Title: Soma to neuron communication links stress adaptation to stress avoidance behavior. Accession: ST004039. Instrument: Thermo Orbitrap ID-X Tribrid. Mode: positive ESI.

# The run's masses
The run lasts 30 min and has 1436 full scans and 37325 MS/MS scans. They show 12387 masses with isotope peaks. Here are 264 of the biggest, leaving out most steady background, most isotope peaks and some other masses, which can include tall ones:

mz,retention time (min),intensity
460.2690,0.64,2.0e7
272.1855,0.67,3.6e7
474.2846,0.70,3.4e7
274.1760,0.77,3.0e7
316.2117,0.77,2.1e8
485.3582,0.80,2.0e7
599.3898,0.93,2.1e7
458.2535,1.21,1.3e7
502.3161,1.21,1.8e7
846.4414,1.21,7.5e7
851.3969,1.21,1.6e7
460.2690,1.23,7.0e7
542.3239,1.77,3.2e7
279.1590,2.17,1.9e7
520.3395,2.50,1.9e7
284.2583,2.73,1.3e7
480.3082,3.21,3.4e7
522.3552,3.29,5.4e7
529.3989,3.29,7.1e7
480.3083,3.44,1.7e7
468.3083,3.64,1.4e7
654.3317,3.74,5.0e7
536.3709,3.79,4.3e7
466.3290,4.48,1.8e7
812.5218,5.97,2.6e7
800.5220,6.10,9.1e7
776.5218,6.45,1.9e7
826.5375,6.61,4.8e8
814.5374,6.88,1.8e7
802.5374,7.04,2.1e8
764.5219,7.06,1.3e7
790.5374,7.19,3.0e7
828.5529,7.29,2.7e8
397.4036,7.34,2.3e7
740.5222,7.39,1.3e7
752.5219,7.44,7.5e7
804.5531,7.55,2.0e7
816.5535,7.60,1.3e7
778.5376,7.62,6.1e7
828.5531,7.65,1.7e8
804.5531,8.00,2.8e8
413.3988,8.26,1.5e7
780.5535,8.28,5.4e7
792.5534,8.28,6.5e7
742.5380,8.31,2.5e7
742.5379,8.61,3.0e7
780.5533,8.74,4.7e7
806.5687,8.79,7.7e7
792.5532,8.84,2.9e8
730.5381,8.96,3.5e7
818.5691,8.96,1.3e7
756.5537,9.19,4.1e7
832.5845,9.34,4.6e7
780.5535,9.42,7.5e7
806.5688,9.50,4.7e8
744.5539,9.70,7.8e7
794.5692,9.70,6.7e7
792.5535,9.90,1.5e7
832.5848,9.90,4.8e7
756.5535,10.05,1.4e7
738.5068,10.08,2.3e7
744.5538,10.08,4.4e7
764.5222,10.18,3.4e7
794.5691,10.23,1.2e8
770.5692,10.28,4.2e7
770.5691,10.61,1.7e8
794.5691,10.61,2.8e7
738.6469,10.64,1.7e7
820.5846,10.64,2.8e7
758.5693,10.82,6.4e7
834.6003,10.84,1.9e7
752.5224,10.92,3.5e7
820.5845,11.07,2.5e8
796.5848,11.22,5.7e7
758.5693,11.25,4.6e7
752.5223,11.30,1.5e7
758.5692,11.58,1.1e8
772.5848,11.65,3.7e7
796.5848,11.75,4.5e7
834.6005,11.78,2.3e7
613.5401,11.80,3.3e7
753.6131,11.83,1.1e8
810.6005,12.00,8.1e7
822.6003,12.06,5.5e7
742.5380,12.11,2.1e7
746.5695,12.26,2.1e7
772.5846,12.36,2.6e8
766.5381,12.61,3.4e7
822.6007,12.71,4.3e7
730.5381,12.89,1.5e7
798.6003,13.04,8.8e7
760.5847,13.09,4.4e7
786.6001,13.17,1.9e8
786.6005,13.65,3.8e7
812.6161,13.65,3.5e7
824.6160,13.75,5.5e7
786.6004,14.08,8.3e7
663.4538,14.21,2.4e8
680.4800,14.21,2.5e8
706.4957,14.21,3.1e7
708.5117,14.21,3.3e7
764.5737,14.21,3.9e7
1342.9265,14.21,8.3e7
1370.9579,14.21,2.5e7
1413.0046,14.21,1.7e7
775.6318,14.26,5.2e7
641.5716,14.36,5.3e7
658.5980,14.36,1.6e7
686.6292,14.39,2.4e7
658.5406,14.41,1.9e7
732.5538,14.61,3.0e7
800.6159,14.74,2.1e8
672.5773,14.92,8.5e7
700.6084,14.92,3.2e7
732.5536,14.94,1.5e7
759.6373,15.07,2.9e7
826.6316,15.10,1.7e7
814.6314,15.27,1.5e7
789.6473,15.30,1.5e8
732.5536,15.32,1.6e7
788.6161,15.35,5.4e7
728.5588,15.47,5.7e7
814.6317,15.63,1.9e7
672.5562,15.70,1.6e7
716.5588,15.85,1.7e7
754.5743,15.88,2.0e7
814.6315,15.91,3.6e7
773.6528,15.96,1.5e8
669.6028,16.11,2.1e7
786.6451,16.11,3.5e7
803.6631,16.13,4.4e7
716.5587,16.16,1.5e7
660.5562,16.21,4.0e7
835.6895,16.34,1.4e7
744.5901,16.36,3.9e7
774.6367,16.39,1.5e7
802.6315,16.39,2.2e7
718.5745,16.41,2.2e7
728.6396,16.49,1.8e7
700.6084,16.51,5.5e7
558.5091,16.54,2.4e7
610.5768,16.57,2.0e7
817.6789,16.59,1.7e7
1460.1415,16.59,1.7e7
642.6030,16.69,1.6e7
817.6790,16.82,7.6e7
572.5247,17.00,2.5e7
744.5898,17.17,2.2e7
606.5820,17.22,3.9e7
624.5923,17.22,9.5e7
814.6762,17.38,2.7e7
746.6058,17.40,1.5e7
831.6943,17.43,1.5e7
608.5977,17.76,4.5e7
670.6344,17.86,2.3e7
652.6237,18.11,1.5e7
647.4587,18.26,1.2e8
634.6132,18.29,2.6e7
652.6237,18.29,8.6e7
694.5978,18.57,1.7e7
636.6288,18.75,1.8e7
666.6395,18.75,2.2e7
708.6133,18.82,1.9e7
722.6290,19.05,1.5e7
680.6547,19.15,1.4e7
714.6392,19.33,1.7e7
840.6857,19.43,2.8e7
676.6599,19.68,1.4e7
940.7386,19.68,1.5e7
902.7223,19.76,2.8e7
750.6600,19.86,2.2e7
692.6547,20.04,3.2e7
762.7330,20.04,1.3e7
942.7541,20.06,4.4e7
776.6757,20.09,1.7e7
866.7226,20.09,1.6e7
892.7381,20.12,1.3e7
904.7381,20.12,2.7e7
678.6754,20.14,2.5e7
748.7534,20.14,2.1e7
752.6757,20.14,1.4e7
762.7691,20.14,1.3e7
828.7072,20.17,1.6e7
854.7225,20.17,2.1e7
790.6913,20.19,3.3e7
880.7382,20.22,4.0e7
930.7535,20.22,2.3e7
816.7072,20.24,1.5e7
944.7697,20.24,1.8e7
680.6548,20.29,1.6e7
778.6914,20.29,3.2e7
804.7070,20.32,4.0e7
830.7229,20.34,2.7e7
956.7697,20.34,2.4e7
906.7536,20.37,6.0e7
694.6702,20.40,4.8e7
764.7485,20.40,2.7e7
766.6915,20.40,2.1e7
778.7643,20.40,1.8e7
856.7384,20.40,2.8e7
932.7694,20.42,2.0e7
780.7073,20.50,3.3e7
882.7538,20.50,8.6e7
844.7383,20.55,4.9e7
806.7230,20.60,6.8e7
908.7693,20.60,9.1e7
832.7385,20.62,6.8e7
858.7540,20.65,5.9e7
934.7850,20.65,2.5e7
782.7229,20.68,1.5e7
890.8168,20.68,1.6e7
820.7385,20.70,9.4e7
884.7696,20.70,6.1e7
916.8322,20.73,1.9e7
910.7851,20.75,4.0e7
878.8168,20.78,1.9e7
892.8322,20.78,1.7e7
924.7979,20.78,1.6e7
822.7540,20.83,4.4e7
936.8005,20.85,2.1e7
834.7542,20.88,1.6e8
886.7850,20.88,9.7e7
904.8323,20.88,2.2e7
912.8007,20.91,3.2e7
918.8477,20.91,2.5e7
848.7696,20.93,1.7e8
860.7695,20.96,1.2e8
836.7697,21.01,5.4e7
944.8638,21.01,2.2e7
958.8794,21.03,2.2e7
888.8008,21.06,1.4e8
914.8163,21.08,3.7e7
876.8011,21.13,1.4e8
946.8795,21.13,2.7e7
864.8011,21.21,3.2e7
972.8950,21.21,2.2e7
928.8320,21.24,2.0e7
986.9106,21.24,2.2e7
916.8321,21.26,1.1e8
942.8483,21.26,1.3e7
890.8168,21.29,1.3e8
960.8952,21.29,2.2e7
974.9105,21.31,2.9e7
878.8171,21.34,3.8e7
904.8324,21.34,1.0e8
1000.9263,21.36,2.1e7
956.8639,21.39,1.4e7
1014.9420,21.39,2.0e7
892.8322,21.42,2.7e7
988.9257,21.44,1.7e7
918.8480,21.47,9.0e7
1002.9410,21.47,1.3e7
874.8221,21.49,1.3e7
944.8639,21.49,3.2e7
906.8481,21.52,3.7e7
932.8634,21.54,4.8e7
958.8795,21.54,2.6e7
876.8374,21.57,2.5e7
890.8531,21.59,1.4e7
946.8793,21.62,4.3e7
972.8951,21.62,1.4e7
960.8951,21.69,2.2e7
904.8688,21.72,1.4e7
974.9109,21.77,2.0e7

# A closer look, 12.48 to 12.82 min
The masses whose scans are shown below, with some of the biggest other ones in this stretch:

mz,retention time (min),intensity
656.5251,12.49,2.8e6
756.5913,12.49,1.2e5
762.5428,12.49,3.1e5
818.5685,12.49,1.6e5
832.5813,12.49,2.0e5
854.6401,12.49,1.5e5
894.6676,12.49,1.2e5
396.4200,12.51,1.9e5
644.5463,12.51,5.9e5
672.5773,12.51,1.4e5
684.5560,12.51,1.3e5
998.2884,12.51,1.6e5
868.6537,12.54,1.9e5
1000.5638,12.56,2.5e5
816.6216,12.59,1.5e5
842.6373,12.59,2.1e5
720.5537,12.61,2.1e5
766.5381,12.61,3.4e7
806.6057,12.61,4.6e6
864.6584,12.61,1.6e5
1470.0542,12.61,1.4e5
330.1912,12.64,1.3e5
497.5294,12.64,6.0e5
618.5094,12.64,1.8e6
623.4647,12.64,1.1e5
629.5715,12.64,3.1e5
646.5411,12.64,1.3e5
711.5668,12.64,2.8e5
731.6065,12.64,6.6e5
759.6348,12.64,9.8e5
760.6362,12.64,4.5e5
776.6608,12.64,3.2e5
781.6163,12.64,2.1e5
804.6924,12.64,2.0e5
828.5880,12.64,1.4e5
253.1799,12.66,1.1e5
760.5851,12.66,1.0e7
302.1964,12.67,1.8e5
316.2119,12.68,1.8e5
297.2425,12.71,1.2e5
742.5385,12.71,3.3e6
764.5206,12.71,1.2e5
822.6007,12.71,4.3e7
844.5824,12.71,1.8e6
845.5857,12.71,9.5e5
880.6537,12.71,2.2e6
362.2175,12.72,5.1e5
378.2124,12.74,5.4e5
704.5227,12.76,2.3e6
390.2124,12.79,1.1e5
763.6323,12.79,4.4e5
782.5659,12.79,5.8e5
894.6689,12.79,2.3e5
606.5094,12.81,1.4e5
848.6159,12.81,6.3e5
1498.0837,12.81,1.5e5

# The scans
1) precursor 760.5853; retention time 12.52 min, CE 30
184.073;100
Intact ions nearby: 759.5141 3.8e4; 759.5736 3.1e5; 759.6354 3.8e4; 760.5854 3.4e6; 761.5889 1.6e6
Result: Ion C42H83NO8P+, likely [M+H]+ of C42H82NO8P; structure open. Confidence 0.94.
Assigned peaks:
- m/z 184.073 C5H15NO4P+

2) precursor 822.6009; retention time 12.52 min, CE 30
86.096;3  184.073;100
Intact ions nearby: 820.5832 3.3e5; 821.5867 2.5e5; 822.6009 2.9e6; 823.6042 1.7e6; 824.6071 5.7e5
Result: Ion formula probably C47H85NO8P+.
Assigned peaks:
- m/z 184.073 C5H15NO4P+

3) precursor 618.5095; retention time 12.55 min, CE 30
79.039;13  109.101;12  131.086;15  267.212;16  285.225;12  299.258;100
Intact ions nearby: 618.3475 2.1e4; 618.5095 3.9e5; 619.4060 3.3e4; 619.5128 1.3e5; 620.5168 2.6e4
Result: Ion formula probably C38H68NO5+.
Assigned peaks:
- m/z 299.258 C18H35O3+
- m/z 131.086 C10H11+
- m/z 109.101 C8H13+
- m/z 79.039 C2H7O3+

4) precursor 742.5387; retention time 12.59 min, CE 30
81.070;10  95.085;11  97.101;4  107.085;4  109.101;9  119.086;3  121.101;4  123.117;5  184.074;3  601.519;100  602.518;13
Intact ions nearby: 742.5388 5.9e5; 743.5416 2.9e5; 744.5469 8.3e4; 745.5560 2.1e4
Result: [M+H]+ of PE 36:3, C41H76NO8P (rule-based lipid annotation). Sum composition; the individual chains are not resolved.
Assigned peaks:
- m/z 601.519 C39H69O4+
- m/z 123.117 C9H15+
- m/z 121.101 C9H13+
- m/z 109.101 C8H13+
- m/z 97.101 C7H13+
- m/z 95.085 C7H11+
- m/z 81.070 C6H9+

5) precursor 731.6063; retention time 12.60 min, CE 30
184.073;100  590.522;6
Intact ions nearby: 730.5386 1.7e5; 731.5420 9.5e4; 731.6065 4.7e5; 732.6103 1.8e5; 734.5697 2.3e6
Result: sphingomyelin; SM 36:1;O2; C41H83N2O6P; [M+H]+.
Assigned peaks:
- m/z 184.073 C5H15NO4P+

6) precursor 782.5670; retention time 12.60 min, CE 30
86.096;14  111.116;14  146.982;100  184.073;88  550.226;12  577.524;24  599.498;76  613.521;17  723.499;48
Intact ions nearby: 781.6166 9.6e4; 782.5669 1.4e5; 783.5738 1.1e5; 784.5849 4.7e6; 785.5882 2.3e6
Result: [M+Na]+ of PC 34:1, C42H82NO8P. Confidence 0.95.
Assigned peaks:
- m/z 146.982 C2H5NaO4P+
- m/z 111.116 C8H15+
- m/z 86.096 C5H12N+

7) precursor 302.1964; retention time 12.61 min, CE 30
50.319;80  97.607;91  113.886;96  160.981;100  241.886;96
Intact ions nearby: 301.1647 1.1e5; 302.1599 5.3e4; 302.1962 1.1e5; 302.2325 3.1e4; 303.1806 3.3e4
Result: Ion formula probably C15H28NO5+. This scan alone may not settle the call. Some main peaks are unassigned, so the spectrum may be mixed. The spectrum may be mixed.

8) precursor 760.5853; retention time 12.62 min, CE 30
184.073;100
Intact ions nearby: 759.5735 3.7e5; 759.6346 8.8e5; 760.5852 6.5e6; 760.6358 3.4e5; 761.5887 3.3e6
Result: Ion C42H83NO8P+, likely [M+H]+ of C42H82NO8P; structure open. Confidence 0.94.
Assigned peaks:
- m/z 184.073 C5H15NO4P+

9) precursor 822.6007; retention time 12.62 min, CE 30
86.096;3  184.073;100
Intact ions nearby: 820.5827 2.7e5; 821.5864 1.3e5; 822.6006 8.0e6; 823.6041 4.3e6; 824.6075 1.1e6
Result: Ion formula probably C47H85NO8P+.
Assigned peaks:
- m/z 184.073 C5H15NO4P+

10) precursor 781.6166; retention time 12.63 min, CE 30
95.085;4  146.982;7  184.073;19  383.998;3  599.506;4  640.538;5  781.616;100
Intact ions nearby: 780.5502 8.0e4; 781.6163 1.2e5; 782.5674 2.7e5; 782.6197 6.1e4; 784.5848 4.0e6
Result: Ion formula probably C43H87N2NaO6P+. Confidence 0.58.
Assigned peaks:
- m/z 781.616 C43H87N2NaO6P+ (precursor)
- m/z 640.538 C36H76NNaO4P+
- m/z 146.982 C2H5NaO4P+
- m/z 95.085 C7H11+

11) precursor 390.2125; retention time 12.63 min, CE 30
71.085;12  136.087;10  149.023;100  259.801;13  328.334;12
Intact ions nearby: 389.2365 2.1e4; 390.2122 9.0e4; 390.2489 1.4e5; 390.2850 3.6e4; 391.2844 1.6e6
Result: By mass alone: 149.023 C8H5O3+, 136.087 C7H10N3+, 71.085 C5H11+. Possible markers: 149.023 (phthalate). The spectrum may be mixed.

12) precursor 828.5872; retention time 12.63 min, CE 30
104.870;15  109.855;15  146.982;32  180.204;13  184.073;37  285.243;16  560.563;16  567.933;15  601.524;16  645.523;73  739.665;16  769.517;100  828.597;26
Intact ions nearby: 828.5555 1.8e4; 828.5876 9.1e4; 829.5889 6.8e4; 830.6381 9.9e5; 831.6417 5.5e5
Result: Composition C47H84NNaO7P+; not identified further. This ion alone may not settle the call.

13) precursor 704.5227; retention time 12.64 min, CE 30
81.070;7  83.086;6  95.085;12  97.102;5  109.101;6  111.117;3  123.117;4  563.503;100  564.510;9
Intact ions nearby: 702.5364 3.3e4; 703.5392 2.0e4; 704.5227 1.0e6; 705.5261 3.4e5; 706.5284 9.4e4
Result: PE 33:1, C38H74NO8P, [M+H]+; phosphatidylethanolamine by its class-specific fragments. Sum composition; the individual chains are not resolved.
Assigned peaks:
- m/z 564.510 C32H71NO4P+
- m/z 563.503 C36H67O4+
- m/z 123.117 C9H15+
- m/z 109.101 C8H13+
- m/z 97.102 C7H13+
- m/z 95.085 C7H11+
- m/z 83.086 C6H11+
- m/z 81.070 C6H9+

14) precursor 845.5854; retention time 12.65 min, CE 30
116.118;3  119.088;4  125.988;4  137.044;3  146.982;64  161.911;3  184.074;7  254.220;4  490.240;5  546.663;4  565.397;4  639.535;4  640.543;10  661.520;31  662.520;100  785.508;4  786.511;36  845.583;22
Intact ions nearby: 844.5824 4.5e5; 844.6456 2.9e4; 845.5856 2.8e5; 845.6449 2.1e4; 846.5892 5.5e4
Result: Composition C47H84NNaO8P+; not identified further. What was isolated is the M+1 isotope of that ion.

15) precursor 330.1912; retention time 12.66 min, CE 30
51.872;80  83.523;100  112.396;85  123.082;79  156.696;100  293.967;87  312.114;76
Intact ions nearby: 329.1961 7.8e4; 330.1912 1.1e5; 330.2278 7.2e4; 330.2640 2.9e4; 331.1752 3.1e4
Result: Ion formula probably C16H28NO6+. This scan alone may not settle the call. Some main peaks are unassigned, so the spectrum may be mixed.

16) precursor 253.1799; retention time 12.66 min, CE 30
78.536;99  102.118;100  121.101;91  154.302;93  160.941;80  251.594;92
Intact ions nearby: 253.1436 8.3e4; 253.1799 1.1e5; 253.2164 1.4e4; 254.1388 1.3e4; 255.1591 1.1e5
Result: Composition C15H25O3+; not identified further. This scan alone may not settle the call. Some main peaks are unassigned, so the spectrum may be mixed.

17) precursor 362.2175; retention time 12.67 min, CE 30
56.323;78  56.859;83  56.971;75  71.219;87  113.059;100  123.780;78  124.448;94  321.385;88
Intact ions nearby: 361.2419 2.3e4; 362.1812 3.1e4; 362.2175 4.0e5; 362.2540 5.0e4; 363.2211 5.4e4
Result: Ion formula probably C17H32NO7+. This scan alone may not settle the call. Some main peaks are unassigned, so the spectrum may be mixed.

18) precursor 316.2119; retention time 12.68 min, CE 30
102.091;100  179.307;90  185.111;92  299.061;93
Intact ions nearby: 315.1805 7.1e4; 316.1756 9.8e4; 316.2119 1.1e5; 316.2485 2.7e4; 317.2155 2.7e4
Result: Ion formula probably C16H30NO5+. Some main peaks are unassigned, so the spectrum may be mixed. The spectrum may be mixed.

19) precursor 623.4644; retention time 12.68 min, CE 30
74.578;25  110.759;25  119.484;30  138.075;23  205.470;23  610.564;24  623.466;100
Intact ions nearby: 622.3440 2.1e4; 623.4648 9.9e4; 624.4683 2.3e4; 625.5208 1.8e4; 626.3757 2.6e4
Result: Ion formula probably C38H64NaO5+. This ion alone may not settle the call. Some main peaks are unassigned, so the spectrum may be mixed.

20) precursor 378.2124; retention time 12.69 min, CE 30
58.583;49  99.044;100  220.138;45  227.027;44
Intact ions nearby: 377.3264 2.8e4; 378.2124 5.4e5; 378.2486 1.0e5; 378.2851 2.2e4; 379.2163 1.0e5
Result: Composition C17H32NO8+; not identified further. This scan alone may not settle the call.

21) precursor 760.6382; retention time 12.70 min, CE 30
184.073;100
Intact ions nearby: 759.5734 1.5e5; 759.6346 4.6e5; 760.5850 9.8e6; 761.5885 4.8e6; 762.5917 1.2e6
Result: [M+H]+ of SM 38:1;O2, C43H87N2O6P. What was isolated is the M+1 isotope of that ion. Confidence 0.92. The spectrum may be mixed.

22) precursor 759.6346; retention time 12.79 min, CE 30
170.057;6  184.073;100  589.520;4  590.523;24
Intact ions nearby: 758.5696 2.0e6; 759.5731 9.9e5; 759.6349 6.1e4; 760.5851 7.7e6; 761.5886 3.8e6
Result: Elutes with scan 10, and together they fit one molecule, C43H87N2O6P, as [M+Na]+ there and [M+H]+ here. Tentatively the lipid SM 38:1;O2 (C43H87N2O6P, [M+H]+). Confidence 0.70. The spectrum may be mixed.
Assigned peaks:
- m/z 184.073 C5H15NO4P+
- m/z 170.057 C4H13NO4P+

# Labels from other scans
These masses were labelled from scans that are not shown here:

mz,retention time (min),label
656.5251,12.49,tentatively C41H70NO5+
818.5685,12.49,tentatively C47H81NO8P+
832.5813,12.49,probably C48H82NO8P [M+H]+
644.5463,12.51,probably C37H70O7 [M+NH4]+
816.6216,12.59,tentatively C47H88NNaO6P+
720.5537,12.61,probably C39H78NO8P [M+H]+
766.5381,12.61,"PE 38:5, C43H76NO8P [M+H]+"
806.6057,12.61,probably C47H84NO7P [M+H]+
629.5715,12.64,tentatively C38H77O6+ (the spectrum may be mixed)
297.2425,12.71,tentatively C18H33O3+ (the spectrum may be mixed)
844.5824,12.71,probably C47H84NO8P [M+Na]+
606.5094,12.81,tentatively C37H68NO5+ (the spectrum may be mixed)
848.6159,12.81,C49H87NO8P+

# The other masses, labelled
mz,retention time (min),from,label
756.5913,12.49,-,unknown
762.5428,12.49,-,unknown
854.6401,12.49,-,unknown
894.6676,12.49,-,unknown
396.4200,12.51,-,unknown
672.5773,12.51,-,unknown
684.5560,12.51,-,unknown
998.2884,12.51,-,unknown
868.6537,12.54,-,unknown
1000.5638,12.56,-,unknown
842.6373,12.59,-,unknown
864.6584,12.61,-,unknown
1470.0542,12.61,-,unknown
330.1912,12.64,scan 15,tentatively C16H28NO6+ (the spectrum may be mixed)
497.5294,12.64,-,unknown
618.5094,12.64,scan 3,tentatively C38H68NO5+
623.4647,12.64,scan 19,tentatively C38H64NaO5+ (the spectrum may be mixed)
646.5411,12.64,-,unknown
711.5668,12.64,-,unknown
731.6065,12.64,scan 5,"SM 36:1;O2, C41H83N2O6P [M+H]+"
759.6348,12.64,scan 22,"tentatively SM 38:1;O2, C43H87N2O6P [M+H]+ (the spectrum may be mixed)"
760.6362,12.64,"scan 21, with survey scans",probably an isotope peak of 759.6348
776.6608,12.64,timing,probably [M+NH4]+ of the molecule that gives 759.6348 (tentatively SM 38:1;O2)
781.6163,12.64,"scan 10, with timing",probably [M+Na]+ of the molecule that gives 759.6348 (tentatively SM 38:1;O2)
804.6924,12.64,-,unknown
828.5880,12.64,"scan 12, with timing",probably [M+Na]+ of the molecule that gives 806.6057 (C47H84NO7P)
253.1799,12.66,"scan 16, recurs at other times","probably C15H25O3+ (the spectrum may be mixed) (perhaps background, or a peak's tail)"
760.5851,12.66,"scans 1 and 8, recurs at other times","probably C42H82NO8P [M+H]+ (perhaps background, or a peak's tail)"
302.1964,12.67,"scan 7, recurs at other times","tentatively C15H28NO5+ (the spectrum may be mixed) (perhaps background, or a peak's tail)"
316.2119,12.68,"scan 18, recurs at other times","tentatively C16H30NO5+ (the spectrum may be mixed) (perhaps background, or a peak's tail)"
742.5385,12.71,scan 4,"PE 36:3, C41H76NO8P [M+H]+"
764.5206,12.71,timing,probably [M+Na]+ of the molecule that gives 742.5385 (PE 36:3)
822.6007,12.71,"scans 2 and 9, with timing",probably [M+H]+ of the molecule that gives 844.5824 (C47H84NO8P)
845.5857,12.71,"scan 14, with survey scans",probably an isotope peak of 844.5824
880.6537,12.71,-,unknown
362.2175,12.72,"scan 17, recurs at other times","tentatively C17H32NO7+ (the spectrum may be mixed) (perhaps background, or a peak's tail)"
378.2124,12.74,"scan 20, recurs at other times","probably C17H32NO8+ (perhaps background, or a peak's tail)"
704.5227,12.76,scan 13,"PE 33:1, C38H74NO8P [M+H]+"
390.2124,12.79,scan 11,unknown
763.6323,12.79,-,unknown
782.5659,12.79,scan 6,"PC 34:1, C42H82NO8P [M+Na]+"
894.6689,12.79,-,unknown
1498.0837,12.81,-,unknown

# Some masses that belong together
- At 12.61 min, 2 masses probably come from one molecule, C47H84NO7P: 806.6057 [M+H]+ and 828.5880 [M+Na]+.
- At 12.64 min, 3 masses probably come from one molecule, tentatively SM 38:1;O2 (C43H87N2O6P): 759.6348 [M+H]+, 781.6163 [M+Na]+ and 776.6608 [M+NH4]+.
- At 12.71 min, 2 masses probably come from one molecule, PE 36:3 (C41H76NO8P): 742.5385 [M+H]+ and 764.5206 [M+Na]+.
- At 12.71 min, 2 masses probably come from one molecule, C47H84NO8P: 844.5824 [M+Na]+ and 822.6007 [M+H]+.